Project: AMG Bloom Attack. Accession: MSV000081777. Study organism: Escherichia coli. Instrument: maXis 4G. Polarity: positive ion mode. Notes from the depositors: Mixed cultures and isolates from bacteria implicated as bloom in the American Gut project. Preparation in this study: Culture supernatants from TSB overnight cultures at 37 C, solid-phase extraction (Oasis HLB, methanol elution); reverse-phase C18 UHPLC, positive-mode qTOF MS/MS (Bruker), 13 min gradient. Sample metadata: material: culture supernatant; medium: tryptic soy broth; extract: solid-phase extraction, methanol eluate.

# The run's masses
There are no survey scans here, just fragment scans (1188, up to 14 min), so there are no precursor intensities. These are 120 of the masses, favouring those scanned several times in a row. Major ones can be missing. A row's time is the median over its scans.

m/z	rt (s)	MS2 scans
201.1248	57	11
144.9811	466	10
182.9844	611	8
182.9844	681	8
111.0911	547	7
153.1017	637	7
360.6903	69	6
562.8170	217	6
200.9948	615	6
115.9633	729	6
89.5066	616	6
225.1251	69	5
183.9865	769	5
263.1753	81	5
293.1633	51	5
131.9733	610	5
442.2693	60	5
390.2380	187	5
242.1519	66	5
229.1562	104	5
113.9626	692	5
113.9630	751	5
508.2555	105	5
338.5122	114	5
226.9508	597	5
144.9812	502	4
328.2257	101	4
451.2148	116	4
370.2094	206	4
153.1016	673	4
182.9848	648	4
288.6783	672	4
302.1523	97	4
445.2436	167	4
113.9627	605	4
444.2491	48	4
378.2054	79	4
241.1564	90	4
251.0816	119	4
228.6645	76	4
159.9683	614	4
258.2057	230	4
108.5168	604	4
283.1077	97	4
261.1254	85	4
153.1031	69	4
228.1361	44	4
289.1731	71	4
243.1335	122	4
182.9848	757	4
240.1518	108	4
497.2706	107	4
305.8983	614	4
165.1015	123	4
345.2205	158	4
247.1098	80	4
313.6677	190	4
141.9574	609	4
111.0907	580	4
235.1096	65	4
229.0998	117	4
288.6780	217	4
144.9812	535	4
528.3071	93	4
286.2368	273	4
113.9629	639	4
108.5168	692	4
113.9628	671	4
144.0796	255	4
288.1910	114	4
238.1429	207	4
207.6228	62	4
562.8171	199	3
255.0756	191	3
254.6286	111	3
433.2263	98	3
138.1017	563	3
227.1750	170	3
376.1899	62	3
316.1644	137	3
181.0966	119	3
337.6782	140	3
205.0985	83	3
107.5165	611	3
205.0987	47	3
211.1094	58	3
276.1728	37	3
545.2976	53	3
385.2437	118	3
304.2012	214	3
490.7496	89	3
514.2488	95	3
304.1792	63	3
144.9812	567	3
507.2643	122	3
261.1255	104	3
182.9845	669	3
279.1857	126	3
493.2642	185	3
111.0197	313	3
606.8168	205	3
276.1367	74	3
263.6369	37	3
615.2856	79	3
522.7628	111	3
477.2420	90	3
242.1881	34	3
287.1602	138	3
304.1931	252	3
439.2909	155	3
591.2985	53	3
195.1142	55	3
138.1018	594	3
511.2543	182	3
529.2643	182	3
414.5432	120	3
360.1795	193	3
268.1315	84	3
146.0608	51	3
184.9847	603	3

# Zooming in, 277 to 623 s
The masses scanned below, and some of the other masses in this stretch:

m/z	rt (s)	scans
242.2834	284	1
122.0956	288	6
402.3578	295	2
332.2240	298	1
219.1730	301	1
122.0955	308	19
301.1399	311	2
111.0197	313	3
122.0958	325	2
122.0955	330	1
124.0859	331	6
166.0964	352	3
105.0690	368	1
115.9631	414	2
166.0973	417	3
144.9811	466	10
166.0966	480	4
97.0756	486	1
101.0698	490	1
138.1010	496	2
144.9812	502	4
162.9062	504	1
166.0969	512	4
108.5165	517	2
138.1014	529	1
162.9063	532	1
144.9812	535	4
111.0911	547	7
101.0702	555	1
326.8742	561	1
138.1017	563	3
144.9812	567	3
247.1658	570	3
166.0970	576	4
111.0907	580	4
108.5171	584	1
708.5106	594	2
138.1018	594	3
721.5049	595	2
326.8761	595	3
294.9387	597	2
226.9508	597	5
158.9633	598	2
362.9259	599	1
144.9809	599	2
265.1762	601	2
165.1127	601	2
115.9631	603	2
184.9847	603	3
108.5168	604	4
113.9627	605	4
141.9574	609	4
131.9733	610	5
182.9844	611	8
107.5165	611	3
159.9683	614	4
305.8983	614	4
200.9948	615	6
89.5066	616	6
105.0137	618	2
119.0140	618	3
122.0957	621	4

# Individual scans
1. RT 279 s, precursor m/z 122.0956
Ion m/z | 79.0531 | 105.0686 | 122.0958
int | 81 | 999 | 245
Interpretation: The ion is C8H12N+. Likely class: Benzene and substituted derivatives.
Peak formulas, by exact mass: m/z 122.0958 C8H12N+ (precursor); m/z 105.0686 C8H9+ loss of NH3; m/z 79.0531 C6H7+ loss of C2H5N

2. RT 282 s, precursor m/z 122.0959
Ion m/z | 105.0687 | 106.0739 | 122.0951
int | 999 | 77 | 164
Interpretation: The ion is C8H12N+. Likely class: Benzene and substituted derivatives.
Peak formulas, by exact mass: m/z 122.0951 C8H12N+ (precursor); m/z 105.0687 C8H9+ loss of NH3

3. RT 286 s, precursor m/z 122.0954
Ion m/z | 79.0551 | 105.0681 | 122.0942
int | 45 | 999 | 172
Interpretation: The ion is C8H12N+. Likely class: Benzene and substituted derivatives.
Peak formulas, by exact mass: m/z 105.0681 C8H9+ loss of NH3; m/z 79.0551 C6H7+ loss of C2H5N

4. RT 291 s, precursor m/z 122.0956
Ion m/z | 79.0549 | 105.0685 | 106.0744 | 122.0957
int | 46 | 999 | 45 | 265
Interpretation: The ion is C8H12N+. Likely class: Benzene and substituted derivatives.
Peak formulas, by exact mass: m/z 122.0957 C8H12N+ (precursor); m/z 105.0685 C8H9+ loss of NH3; m/z 79.0549 C6H7+ loss of C2H5N

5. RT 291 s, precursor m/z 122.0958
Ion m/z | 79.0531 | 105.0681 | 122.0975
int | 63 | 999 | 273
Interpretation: The ion is C8H12N+. Likely class: Benzene and substituted derivatives.
Peak formulas, by exact mass: m/z 122.0975 C8H12N+ (precursor); m/z 105.0681 C8H9+ loss of NH3; m/z 79.0531 C6H7+ loss of C2H5N

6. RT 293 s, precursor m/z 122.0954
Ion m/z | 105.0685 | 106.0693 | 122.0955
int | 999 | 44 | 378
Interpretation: The ion is C8H12N+.
Peak formulas, by exact mass: m/z 122.0955 C8H12N+ (precursor); m/z 105.0685 C8H9+ loss of NH3

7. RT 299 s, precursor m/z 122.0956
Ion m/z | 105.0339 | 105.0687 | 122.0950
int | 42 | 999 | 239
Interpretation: The ion is C8H12N+. Likely class: Benzene and substituted derivatives.
Peak formulas, by exact mass: m/z 122.0950 C8H12N+ (precursor); m/z 105.0687 C8H9+ loss of NH3

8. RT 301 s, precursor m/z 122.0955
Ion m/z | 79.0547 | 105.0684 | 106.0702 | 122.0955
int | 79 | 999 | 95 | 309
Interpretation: The ion is C8H12N+. Likely class: Benzene and substituted derivatives.
Peak formulas, by exact mass: m/z 122.0955 C8H12N+ (precursor); m/z 105.0684 C8H9+ loss of NH3; m/z 79.0547 C6H7+ loss of C2H5N

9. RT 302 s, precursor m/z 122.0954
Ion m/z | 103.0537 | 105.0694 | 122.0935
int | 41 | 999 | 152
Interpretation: The ion is C8H12N+.
Peak formulas, by exact mass: m/z 105.0694 C8H9+ loss of NH3

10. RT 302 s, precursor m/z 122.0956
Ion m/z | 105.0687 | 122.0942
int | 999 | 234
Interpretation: The ion is C8H12N+. Likely class: Benzene and substituted derivatives.
Peak formulas, by exact mass: m/z 105.0687 C8H9+ loss of NH3

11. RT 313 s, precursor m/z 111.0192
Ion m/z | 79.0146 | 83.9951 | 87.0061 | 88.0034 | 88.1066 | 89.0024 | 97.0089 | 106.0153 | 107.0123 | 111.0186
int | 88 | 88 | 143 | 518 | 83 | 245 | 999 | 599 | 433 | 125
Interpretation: Formula: undetermined. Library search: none.

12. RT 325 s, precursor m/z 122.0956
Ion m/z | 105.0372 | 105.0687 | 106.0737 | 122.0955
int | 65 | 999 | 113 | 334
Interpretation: The ion is C8H12N+. Likely class: Benzene and substituted derivatives.
Peak formulas, by exact mass: m/z 122.0955 C8H12N+ (precursor); m/z 105.0687 C8H9+ loss of NH3

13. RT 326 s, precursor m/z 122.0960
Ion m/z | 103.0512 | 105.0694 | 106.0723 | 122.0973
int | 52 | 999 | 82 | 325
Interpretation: The ion is C8H12N+.
Peak formulas, by exact mass: m/z 122.0973 C8H12N+ (precursor); m/z 105.0694 C8H9+ loss of NH3

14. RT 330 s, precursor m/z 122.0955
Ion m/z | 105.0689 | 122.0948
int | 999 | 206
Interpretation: The ion is C8H12N+. Likely class: Benzene and substituted derivatives.
Peak formulas, by exact mass: m/z 122.0948 C8H12N+ (precursor); m/z 105.0689 C8H9+ loss of NH3

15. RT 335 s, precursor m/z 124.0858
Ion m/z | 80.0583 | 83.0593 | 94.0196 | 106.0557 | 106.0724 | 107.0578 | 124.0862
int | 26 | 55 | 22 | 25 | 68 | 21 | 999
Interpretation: The ion is C6H10N3+. A better scan would help confirm this.

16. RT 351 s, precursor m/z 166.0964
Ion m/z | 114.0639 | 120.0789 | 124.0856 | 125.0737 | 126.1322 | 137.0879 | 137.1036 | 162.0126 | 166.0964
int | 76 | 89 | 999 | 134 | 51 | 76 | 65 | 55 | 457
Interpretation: C8H12N3O+; most likely C8H11N3O as [M+H]+. No structure assigned. A better scan would help confirm this.
Peak formulas, by exact mass: m/z 166.0964 C8H12N3O+ (precursor); m/z 124.0856 C6H10N3+ loss of C2H2O

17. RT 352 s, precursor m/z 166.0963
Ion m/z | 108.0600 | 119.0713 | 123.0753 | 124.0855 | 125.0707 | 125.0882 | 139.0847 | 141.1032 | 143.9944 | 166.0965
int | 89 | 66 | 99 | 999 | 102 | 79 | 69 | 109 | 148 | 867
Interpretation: C8H12N3O+; most likely C8H11N3O as [M+H]+. No structure assigned. A better scan would help confirm this.
Peak formulas, by exact mass: m/z 166.0965 C8H12N3O+ (precursor); m/z 139.0847 C7H11N2O+ loss of HCN; m/z 125.0707 C6H9N2O+ loss of C2H3N; m/z 124.0855 C6H10N3+ loss of C2H2O

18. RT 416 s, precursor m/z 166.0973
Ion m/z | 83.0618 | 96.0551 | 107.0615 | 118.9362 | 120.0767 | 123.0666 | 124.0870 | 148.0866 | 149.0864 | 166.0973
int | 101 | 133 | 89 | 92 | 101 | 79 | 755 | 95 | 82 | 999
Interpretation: C8H12N3O+; most likely C8H11N3O as [M+H]+. No structure assigned.
Peak formulas, by exact mass: m/z 166.0973 C8H12N3O+ (precursor); m/z 148.0866 C8H10N3+ loss of H2O; m/z 124.0870 C6H10N3+ loss of C2H2O; m/z 107.0615 C6H7N2+ loss of C2H5NO; m/z 96.0551 C4H6N3+ loss of C4H6O; m/z 83.0618 C4H7N2+ loss of C4H5NO
Chance of each structure for C8H11N3O [M+H]+: CC(=O)Nc1cc(C)cc(N)n1 (in silico), p=7%; CC(=O)Nc1ccc(C)c(N)n1 (in silico), p=5%; CC(=O)Nc1nc(N)ccc1C (in silico), p=5%; other, p=83%

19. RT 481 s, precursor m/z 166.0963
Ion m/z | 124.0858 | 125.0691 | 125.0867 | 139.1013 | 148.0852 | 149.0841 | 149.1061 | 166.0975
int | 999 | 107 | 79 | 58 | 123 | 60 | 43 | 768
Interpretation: C8H12N3O+; most likely C8H11N3O as [M+H]+. No structure assigned. Likely class: Organonitrogen compounds.
Peak formulas, by exact mass: m/z 166.0975 C8H12N3O+ (precursor); m/z 148.0852 C8H10N3+ loss of H2O; m/z 125.0691 C6H9N2O+ loss of C2H3N; m/z 124.0858 C6H10N3+ loss of C2H2O
Chance of each structure for C8H11N3O [M+H]+: N-(2,5-dimethylpyrimidin-4-yl)acetamide, CC(=O)Nc1nc(C)ncc1C (in silico), p=8%; N-(2,6-dimethylpyrimidin-4-yl)acetamide, CC(=O)Nc1cc(C)nc(C)n1 (in silico), p=6%; N-(4,6-dimethylpyrimidin-2-yl)acetamide, CC(=O)Nc1nc(C)cc(C)n1, p=6%; other, p=80%

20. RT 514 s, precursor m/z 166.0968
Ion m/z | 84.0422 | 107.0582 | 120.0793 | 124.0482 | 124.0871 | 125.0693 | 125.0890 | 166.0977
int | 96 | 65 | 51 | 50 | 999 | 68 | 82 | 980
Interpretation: C8H12N3O+; most likely C8H11N3O as [M+H]+. No structure assigned. Likely class: Organonitrogen compounds.
Peak formulas, by exact mass: m/z 166.0977 C8H12N3O+ (precursor); m/z 125.0693 C6H9N2O+ loss of C2H3N; m/z 124.0871 C6H10N3+ loss of C2H2O
Chance of each structure for C8H11N3O [M+H]+: N-(4,6-dimethylpyrimidin-2-yl)acetamide, CC(=O)Nc1nc(C)cc(C)n1, p=5%; N-(2,5-dimethylpyrimidin-4-yl)acetamide, CC(=O)Nc1nc(C)ncc1C (in silico), p=5%; other, p=90%

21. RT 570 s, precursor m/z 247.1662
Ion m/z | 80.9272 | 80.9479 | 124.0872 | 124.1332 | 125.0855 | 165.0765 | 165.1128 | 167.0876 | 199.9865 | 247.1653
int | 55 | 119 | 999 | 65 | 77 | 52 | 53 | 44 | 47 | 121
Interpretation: The ion is C12H19N6+.
Peak formulas, by exact mass: m/z 247.1653 C12H19N6+ (precursor); m/z 165.1128 C8H13N4+ loss of C4H6N2; m/z 124.0872 C6H10N3+ loss of C6H9N3

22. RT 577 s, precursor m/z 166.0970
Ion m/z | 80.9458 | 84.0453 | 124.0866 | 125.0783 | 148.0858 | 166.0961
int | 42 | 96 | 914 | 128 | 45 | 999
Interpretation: C8H12N3O+; most likely C8H11N3O as [M+H]+. No structure assigned.
Peak formulas, by exact mass: m/z 166.0961 C8H12N3O+ (precursor); m/z 148.0858 C8H10N3+ loss of H2O; m/z 124.0866 C6H10N3+ loss of C2H2O; m/z 84.0453 C4H6NO+ loss of C4H6N2
Chance of each structure for C8H11N3O [M+H]+: CC(=O)Nc1ccc(C)c(N)n1 (in silico), p=8%; CC(=O)Nc1cc(C)cc(N)n1 (in silico), p=4%; CC(=O)Nc1nc(N)ccc1C (in silico), p=3%; other, p=85%

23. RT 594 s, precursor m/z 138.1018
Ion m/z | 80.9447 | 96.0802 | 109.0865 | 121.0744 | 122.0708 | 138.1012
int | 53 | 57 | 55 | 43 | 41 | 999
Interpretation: C7H12N3+; most likely C7H11N3 as [M+H]+. No structure assigned.
Peak formulas, by exact mass: m/z 138.1012 C7H12N3+ (precursor); m/z 122.0708 C6H8N3+ loss of CH4; m/z 121.0744 C7H9N2+ loss of NH3; m/z 96.0802 C6H10N+ loss of CH2N2
Chance of each structure for C7H11N3 [M+H]+: 4-ethyl-6-methylpyrimidin-2-amine, CCc1cc(C)nc(N)n1, p=12%; 1,4-dimethyl-6-methylidenepyrimidin-2-amine, C=C1C=C(C)N=C(N)N1C, p=4%; 5,5-dimethyl-1,3-diazepin-2-amine, CC1(C)C=CN=C(N)N=C1, p=4%; other, p=80%

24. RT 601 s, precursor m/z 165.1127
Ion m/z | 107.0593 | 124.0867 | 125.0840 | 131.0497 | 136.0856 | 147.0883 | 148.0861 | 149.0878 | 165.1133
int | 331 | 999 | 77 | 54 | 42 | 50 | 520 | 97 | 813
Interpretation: The ion is C8H13N4+.
Peak formulas, by exact mass: m/z 165.1133 C8H13N4+ (precursor); m/z 148.0861 C8H10N3+ loss of NH3; m/z 136.0856 C7H10N3+ loss of CH3N; m/z 124.0867 C6H10N3+ loss of C2H3N; m/z 107.0593 C6H7N2+ loss of C2H6N2

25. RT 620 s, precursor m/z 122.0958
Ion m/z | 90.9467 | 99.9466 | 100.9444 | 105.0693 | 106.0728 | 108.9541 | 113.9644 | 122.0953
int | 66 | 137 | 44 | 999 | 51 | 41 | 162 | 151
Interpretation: The ion is C8H12N+. Likely class: Benzene and substituted derivatives.
Peak formulas, by exact mass: m/z 122.0953 C8H12N+ (precursor); m/z 105.0693 C8H9+ loss of NH3

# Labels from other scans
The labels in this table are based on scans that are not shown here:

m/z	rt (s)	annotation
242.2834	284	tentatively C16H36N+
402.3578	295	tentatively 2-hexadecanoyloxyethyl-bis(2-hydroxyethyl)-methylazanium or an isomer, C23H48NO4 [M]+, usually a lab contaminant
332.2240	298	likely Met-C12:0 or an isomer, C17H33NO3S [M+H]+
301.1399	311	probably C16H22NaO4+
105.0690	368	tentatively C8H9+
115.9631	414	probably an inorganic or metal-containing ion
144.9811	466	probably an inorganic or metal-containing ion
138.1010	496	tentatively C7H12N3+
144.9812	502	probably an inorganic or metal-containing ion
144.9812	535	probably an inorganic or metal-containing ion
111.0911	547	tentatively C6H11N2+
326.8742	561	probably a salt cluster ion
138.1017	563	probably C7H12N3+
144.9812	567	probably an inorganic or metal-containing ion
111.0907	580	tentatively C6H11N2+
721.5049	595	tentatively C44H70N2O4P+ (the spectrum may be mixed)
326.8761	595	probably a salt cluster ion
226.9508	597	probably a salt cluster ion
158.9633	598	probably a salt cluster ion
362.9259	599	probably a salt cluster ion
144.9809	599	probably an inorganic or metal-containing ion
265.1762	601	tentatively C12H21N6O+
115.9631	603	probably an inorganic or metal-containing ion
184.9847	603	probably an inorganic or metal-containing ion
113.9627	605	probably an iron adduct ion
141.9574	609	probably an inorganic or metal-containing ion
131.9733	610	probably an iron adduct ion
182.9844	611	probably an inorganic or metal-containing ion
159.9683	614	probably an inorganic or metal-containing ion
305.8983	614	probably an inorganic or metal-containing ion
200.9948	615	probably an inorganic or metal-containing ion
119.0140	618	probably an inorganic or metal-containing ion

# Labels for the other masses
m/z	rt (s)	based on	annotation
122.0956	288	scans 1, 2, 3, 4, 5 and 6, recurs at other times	C8H12N+ (perhaps background, or a peak's tail)
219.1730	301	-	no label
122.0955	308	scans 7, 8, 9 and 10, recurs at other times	C8H12N+ (perhaps background, or a peak's tail)
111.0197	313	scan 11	no label
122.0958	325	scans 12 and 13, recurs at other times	C8H12N+ (perhaps background, or a peak's tail)
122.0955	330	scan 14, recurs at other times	C8H12N+ (perhaps background, or a peak's tail)
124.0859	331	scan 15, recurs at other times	probably C6H10N3+ (perhaps background, or a peak's tail)
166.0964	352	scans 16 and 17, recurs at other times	probably C8H11N3O [M+H]+ (perhaps background, or a peak's tail)
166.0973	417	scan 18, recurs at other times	probably C8H11N3O [M+H]+ (perhaps background, or a peak's tail)
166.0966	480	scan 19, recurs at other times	probably C8H11N3O [M+H]+ (perhaps background, or a peak's tail)
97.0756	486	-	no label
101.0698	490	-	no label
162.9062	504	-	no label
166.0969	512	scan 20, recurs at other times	probably C8H11N3O [M+H]+ (perhaps background, or a peak's tail)
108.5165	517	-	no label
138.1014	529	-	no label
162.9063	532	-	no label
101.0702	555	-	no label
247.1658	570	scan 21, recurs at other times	C12H19N6+ (perhaps background, or a peak's tail)
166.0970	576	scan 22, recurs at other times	probably C8H11N3O [M+H]+ (perhaps background, or a peak's tail)
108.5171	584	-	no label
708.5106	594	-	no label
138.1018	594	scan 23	probably C7H11N3 [M+H]+
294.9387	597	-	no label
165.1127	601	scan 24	C8H13N4+
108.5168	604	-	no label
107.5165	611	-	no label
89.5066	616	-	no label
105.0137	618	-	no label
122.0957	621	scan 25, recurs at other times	C8H12N+ (perhaps background, or a peak's tail)